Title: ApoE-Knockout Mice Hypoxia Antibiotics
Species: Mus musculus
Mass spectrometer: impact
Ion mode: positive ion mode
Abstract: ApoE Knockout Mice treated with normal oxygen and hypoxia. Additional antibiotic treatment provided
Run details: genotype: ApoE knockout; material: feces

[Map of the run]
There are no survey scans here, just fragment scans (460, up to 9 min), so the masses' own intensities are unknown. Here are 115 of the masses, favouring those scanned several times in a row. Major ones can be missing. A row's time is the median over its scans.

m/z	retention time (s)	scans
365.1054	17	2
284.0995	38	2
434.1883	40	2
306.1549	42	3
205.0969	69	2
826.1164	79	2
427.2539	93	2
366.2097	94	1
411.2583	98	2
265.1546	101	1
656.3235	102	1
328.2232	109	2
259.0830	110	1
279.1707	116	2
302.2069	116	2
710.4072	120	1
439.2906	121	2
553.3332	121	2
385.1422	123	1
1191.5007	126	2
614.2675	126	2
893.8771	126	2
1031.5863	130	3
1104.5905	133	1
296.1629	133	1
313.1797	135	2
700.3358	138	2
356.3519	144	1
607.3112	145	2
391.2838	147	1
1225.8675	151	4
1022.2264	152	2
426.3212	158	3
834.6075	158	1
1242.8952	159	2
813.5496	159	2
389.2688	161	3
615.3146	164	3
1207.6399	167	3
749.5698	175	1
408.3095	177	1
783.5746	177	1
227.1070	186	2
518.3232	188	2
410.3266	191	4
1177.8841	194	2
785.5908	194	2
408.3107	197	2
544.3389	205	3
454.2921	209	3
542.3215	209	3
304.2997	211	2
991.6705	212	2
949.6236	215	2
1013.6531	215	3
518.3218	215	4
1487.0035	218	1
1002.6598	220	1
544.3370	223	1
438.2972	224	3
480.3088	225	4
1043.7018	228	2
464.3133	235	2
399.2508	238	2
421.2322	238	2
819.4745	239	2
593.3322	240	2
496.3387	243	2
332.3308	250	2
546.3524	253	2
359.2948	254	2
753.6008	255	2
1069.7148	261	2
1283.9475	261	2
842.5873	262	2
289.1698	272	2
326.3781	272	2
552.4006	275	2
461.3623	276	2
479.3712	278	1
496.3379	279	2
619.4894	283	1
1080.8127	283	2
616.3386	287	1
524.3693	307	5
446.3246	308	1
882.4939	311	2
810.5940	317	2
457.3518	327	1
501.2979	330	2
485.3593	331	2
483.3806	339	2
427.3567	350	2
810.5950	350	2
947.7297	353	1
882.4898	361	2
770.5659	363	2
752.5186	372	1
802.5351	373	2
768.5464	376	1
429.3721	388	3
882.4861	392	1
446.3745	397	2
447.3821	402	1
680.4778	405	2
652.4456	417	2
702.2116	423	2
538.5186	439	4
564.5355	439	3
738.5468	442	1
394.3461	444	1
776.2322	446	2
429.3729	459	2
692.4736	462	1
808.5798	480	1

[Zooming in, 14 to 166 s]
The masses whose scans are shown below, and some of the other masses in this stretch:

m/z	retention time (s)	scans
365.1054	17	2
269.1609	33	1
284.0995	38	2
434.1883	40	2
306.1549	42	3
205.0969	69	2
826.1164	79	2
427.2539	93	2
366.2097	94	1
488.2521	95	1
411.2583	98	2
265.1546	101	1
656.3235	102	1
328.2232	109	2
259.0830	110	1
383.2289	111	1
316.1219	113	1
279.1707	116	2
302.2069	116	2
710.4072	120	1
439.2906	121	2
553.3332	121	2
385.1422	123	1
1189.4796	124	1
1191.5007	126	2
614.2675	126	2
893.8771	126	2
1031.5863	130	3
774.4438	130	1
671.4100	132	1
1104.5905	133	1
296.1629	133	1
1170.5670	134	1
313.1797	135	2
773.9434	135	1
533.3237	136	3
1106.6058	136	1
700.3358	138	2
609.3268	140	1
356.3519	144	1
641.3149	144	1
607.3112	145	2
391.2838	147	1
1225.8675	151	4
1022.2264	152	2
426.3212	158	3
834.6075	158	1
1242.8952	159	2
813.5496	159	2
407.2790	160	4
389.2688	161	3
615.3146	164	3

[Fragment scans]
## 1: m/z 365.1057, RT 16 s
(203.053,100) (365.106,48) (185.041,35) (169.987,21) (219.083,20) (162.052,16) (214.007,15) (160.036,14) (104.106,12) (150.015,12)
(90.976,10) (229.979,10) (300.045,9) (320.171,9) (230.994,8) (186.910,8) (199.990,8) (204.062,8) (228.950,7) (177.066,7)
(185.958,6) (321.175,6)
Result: Neutral losses: C6H10O5 to 203.053. Assigned ions: 219.083 C7H16NaO6+, 203.053 C6H12NaO6+. Tentative composition C12H22NaO11+. Estimated probability 0.84.

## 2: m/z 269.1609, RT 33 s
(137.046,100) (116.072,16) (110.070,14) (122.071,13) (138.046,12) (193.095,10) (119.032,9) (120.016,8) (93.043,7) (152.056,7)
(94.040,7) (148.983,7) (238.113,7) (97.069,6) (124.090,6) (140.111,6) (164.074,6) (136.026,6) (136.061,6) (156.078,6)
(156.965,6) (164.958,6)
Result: Small ions: 122.071 C6H8N3+, 94.040 C4H4N3+. Formula: undetermined. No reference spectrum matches.

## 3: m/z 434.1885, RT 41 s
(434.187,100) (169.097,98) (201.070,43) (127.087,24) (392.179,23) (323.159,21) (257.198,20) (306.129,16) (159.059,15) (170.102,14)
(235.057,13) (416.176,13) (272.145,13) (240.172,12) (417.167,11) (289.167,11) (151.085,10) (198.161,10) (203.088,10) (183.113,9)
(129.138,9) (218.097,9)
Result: Neutral losses: C2H2O to 392.179. Small ions: 169.097 C8H13N2O2+, 129.138 C7H17N2+, 127.087 C6H11N2O+. Formula: undetermined. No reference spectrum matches.

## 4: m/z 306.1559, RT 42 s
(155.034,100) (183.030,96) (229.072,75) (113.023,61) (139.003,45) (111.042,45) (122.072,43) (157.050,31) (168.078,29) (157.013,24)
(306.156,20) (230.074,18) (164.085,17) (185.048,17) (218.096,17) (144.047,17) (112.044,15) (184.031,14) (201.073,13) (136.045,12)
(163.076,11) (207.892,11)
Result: Tentative composition C13H24NO7+. This scan alone may not settle the call. Estimated probability 0.79.

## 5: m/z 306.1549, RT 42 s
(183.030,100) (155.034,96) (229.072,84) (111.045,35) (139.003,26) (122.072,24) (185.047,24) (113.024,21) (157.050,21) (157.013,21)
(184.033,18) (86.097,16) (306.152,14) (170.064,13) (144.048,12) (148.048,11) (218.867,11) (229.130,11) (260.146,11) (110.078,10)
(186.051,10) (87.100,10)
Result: Peaks explained: 229.072 C10H13O6+, 155.034 C7H7O4+, 113.024 C5H5O3+, 111.045 C6H7O2+. Tentative composition C13H24NO7+. Estimated probability 0.52.

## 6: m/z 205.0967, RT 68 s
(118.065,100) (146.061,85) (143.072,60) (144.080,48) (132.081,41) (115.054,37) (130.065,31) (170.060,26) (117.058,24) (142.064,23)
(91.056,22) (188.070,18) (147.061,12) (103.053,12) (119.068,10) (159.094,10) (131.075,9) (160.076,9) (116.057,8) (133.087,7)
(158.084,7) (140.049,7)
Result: Neutral losses: NH3 to 188.070, H2O + NH3 to 170.060, C2H5NO2 to 130.065. Likely formula C11H12N2O2 ([M+H]+, ion C11H13N2O2+). This scan alone may not settle the call. Estimated probability 0.92.

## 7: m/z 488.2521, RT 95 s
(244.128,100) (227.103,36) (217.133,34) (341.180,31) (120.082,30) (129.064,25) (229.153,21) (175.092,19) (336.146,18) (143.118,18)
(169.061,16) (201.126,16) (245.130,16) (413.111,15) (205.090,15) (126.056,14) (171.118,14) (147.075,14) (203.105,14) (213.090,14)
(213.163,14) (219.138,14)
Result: Small ions: 171.118 C13H15+, 169.061 C7H9N2O3+, 126.056 C6H8NO2+, 120.082 C8H10N+. Commonly read as 120.082 (phenylalanine immonium), though other structures fit. Formula: undetermined. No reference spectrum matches.

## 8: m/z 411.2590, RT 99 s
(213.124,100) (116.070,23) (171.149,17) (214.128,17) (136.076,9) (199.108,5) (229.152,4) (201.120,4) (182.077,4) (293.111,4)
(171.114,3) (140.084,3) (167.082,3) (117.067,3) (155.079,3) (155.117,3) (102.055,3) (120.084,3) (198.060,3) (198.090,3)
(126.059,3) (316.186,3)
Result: Assigned ions: 213.124 C10H17N2O3+, 199.108 C9H15N2O3+, 171.149 C9H19N2O+, 136.076 C8H10NO+. Likely CC(C)C(N)C(=O)NC(C(=O)N1CCCC1C(=O)N1CCCC1C(=O)O)C(C)C or a close isomer (C20H34N4O5, [M+H]+). Estimated probability 0.74.

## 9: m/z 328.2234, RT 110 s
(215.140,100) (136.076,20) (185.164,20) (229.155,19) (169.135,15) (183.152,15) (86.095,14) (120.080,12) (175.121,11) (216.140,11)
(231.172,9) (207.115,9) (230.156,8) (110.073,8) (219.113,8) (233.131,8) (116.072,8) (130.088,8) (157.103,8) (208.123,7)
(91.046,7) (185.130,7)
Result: Likely formula C16H29N3O4 ([M+H]+, ion C16H30N3O4+). Estimated probability 0.79.
Structure candidates for C16H29N3O4 [M+H]+, most likely first: 5% Ile-Val-Pro, CCC(C)C(N)C(=O)NC(C(=O)N1CCCC1C(=O)O)C(C)C | 4% Leu-Val-Pro, CC(C)CC(N)C(=O)NC(C(=O)N1CCCC1C(=O)O)C(C)C | 4% Leu-Pro-Val, CC(C)CC(N)C(=O)N1CCCC1C(=O)NC(C(=O)O)C(C)C | 4% Ile-Pro-Val, CCC(C)C(N)C(=O)N1CCCC1C(=O)NC(C(=O)O)C(C)C | 83% none of these

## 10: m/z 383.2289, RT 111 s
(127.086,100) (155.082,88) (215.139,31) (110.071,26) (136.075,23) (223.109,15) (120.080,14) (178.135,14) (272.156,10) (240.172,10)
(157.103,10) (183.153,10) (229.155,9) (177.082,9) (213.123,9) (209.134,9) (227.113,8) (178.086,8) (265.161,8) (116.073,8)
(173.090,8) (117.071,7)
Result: Small ions: 120.080 C8H10N+, 117.071 C9H9+, 110.071 C5H8N3+. Commonly read as 110.071 (histidine immonium), though other structures fit. Tentative formulas, best first: C18H31N4O5+ 0.11. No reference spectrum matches.

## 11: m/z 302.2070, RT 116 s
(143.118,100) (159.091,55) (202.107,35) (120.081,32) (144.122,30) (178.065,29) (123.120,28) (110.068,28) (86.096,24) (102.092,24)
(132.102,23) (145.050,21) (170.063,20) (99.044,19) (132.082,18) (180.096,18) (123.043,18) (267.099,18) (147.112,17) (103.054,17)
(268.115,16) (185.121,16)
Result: Tentative composition C14H28N3O4+. This spectrum alone may not be enough to confirm it.

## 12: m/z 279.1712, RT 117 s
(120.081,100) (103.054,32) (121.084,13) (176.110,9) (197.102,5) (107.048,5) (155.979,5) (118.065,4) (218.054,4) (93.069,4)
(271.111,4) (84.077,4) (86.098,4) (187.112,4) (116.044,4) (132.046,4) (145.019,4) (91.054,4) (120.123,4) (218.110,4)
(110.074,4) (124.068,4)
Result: Tentative composition C15H23N2O3+. Estimated probability 0.61. Likely class: Carboxylic acids and derivatives.

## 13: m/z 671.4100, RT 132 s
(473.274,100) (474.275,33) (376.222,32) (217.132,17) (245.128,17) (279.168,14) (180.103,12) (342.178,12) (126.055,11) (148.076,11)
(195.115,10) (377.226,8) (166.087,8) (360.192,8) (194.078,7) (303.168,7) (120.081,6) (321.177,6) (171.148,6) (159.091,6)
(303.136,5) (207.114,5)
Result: Fragments: 473.274 C20H37N6O7+, 376.222 C20H30N3O4+, 245.128 C14H17N2O2+. Tentatively CC(C)CC(NC(=O)C(Cc1ccccc1)NC(=O)C1CCCN1C(=O)C1CCCN1C(=O)C(NC(=O)C(N)C(C)C)C(C)C)C(=O)O or a related isomer (C35H54N6O7, [M+H]+). Estimated probability 0.54.

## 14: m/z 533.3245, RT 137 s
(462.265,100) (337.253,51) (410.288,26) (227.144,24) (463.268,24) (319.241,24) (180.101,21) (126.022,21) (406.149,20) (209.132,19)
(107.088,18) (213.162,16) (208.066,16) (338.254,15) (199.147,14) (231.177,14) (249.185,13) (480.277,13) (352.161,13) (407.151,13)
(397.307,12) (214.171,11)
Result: Assigned product ions: 249.185 C16H25O2+, 231.177 C13H27OS+, 227.144 C16H19O+, 126.022 C2H8NO3S+. Tentatively Taurocholic acid, CC(CCC(=O)NCCS(=O)(=O)O)C1CCC2C3C(O)CC4CC(O)CCC4(C)C3CC(O)C12C or a related isomer (C26H45NO7S, [M+NH4]+). Estimated probability 0.63. Likely class: Steroids and steroid derivatives.

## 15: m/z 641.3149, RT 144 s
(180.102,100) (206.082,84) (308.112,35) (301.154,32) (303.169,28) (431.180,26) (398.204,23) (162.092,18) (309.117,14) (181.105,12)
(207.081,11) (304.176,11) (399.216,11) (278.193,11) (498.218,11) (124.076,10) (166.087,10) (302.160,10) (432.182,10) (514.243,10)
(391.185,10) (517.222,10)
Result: Small ions: 124.076 C7H10NO+. Formula: undetermined. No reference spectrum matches.

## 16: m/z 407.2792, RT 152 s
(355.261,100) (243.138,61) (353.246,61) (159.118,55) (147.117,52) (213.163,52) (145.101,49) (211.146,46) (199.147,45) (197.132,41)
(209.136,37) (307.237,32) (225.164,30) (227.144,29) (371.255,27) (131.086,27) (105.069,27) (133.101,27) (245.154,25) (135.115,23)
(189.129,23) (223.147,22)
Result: Composition C24H39O5+; not identified further. This scan alone may not settle the call.

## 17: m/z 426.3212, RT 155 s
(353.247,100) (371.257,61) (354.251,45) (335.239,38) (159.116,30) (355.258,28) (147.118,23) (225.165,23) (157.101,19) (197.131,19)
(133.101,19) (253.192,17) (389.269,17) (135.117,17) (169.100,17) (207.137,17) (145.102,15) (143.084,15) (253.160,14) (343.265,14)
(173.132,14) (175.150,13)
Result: Fragment formulas: 225.165 C17H21+, 159.116 C12H15+, 157.101 C12H13+, 147.118 C11H15+, 135.117 C10H15+, 133.101 C10H13+. Tentative composition C24H44NO5+. Much of the strong signal is not assigned to this ion.

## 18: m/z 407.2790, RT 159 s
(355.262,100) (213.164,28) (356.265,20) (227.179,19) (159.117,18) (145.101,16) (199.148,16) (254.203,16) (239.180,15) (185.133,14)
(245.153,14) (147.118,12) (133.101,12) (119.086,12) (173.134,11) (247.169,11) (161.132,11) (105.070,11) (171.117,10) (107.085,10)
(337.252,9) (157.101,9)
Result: Assigned product ions: 227.179 C17H23+, 213.164 C16H21+, 159.117 C12H15+, 145.101 C11H13+. Composition C24H39O5+; not identified further. Estimated probability 1.00. Likely class: Steroids and steroid derivatives.

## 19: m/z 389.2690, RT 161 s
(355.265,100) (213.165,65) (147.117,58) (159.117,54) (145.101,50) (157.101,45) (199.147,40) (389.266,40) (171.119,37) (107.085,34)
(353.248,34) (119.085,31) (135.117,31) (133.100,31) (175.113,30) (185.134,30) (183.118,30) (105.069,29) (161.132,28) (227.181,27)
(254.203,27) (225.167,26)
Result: Neutral losses: 2 H2O to 353.248. Peaks explained: 213.165 C16H21+, 159.117 C12H15+, 157.101 C12H13+, 147.117 C11H15+, 145.101 C11H13+, 107.085 C8H11+. Composition C24H37O4+; not identified further.

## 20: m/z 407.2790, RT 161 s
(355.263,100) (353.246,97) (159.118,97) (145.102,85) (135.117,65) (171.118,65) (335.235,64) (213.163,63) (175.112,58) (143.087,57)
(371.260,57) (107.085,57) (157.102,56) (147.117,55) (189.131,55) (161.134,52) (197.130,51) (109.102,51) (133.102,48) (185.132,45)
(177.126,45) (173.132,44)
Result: Neutral losses: 2 H2O to 371.260. Assigned ions: 159.118 C12H15+, 145.102 C11H13+. Composition C24H39O5+; not identified further. Estimated probability 1.00. Likely class: Steroids and steroid derivatives.

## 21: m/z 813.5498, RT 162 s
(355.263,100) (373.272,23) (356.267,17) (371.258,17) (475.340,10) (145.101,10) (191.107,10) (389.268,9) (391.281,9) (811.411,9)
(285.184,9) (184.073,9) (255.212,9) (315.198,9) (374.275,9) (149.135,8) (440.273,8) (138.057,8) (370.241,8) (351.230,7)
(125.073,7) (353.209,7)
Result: Composition C48H77O10+; not identified further. This scan alone may not settle the call. Estimated probability 0.90.
Structure candidates for C24H38O5 [2M+H]+, most likely first: 11% CC(CCC(=O)O)C1CCC2C3C(O)C(=O)C4CC(O)CCC4(C)C3CCC12C | 89% none of these

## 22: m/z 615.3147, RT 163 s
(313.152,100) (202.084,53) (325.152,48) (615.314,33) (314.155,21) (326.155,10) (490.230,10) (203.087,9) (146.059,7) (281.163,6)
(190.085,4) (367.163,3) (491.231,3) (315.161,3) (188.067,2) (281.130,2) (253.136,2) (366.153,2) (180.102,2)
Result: Fragment formulas: 490.230 C26H33N3NaO5+, 281.163 C16H22N2NaO+, 202.084 C10H13NNaO2+. [M+Na]+ of C33H44N4O6, probably Urobilinogen, CCC1=C(C)C(Cc2[nH]c(Cc3[nH]c(CC4NC(=O)C(C)=C4CC)c(C)c3CCC(=O)O)c(CCC(=O)O)c2C)NC1=O. Estimated probability 0.72. Likely class: Tetrapyrroles and derivatives.
Structure candidates for C33H44N4O6 [M+Na]+, most likely first: 72% Urobilinogen, CCC1=C(C)C(Cc2[nH]c(Cc3[nH]c(CC4NC(=O)C(C)=C4CC)c(C)c3CCC(=O)O)c(CCC(=O)O)c2C)NC1=O | 8% CCC1=C(C)C(Cc2[nH]c(Cc3[nH]c(CC4NC(=O)C(CC)=C4C)c(C)c3CCC(=O)O)c(CCC(=O)O)c2C)NC1=O | 20% none of these

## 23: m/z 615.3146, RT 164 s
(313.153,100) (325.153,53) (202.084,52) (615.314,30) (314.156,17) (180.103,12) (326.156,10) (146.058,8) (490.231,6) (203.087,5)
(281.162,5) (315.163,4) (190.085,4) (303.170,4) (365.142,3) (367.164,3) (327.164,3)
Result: Peaks explained: 490.231 C26H33N3NaO5+, 315.163 C11H24N4NaO5+, 313.153 C16H22N2NaO3+, 202.084 C10H13NNaO2+, 180.103 C10H14NO2+, 146.058 C7H9NNaO+. [M+Na]+ of C33H44N4O6, probably Urobilinogen, CCC1=C(C)C(Cc2[nH]c(Cc3[nH]c(CC4NC(=O)C(C)=C4CC)c(C)c3CCC(=O)O)c(CCC(=O)O)c2C)NC1=O. Estimated probability 0.72. Likely class: Tetrapyrroles and derivatives.
Structure candidates for C33H44N4O6 [M+Na]+, most likely first: 72% Urobilinogen, CCC1=C(C)C(Cc2[nH]c(Cc3[nH]c(CC4NC(=O)C(C)=C4CC)c(C)c3CCC(=O)O)c(CCC(=O)O)c2C)NC1=O | 8% CCC1=C(C)C(Cc2[nH]c(Cc3[nH]c(CC4NC(=O)C(CC)=C4C)c(C)c3CCC(=O)O)c(CCC(=O)O)c2C)NC1=O | 20% none of these

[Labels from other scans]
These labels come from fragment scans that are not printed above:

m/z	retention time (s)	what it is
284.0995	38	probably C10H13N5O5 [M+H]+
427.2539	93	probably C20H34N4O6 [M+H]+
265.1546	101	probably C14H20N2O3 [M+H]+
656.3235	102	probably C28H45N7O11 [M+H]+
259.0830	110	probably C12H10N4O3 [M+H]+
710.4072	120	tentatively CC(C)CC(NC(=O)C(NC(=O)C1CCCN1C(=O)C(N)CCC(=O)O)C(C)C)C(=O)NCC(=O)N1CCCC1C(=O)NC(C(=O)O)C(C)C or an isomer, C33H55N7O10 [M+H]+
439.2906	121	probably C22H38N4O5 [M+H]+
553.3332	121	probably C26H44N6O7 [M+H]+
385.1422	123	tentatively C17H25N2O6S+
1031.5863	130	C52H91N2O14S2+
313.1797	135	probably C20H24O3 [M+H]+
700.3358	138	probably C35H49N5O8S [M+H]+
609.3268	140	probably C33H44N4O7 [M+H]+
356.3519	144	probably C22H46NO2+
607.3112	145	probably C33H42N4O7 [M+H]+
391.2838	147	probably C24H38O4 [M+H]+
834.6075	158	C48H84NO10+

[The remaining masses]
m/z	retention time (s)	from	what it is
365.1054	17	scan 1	tentatively C12H22NaO11+
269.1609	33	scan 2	unlabelled
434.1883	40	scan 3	unlabelled
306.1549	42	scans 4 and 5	tentatively C13H24NO7+
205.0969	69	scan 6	probably C11H12N2O2 [M+H]+
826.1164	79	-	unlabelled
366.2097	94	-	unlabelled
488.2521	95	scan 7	unlabelled
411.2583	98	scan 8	likely CC(C)C(N)C(=O)NC(C(=O)N1CCCC1C(=O)N1CCCC1C(=O)O)C(C)C or an isomer, C20H34N4O5 [M+H]+
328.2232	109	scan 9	probably C16H29N3O4 [M+H]+
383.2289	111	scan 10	unlabelled
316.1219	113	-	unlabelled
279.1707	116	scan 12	tentatively C15H23N2O3+
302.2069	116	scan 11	tentatively C14H28N3O4+
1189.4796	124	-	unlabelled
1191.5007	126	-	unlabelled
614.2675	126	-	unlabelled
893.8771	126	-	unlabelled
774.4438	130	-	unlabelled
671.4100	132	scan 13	tentatively CC(C)CC(NC(=O)C(Cc1ccccc1)NC(=O)C1CCCN1C(=O)C1CCCN1C(=O)C(NC(=O)C(N)C(C)C)C(C)C)C(=O)O or an isomer, C35H54N6O7 [M+H]+
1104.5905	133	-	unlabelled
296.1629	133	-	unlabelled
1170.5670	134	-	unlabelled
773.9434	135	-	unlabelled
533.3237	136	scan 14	tentatively Taurocholic acid or an isomer, C26H45NO7S [M+NH4]+
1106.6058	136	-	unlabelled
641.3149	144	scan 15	unlabelled
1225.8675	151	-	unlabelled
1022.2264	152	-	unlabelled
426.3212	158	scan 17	tentatively C24H44NO5+ (the spectrum may be mixed)
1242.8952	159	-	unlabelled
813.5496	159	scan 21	probably C48H77O10+
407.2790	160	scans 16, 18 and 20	probably C24H39O5+
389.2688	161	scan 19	probably C24H37O4+
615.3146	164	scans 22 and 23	likely Urobilinogen, C33H44N4O6 [M+Na]+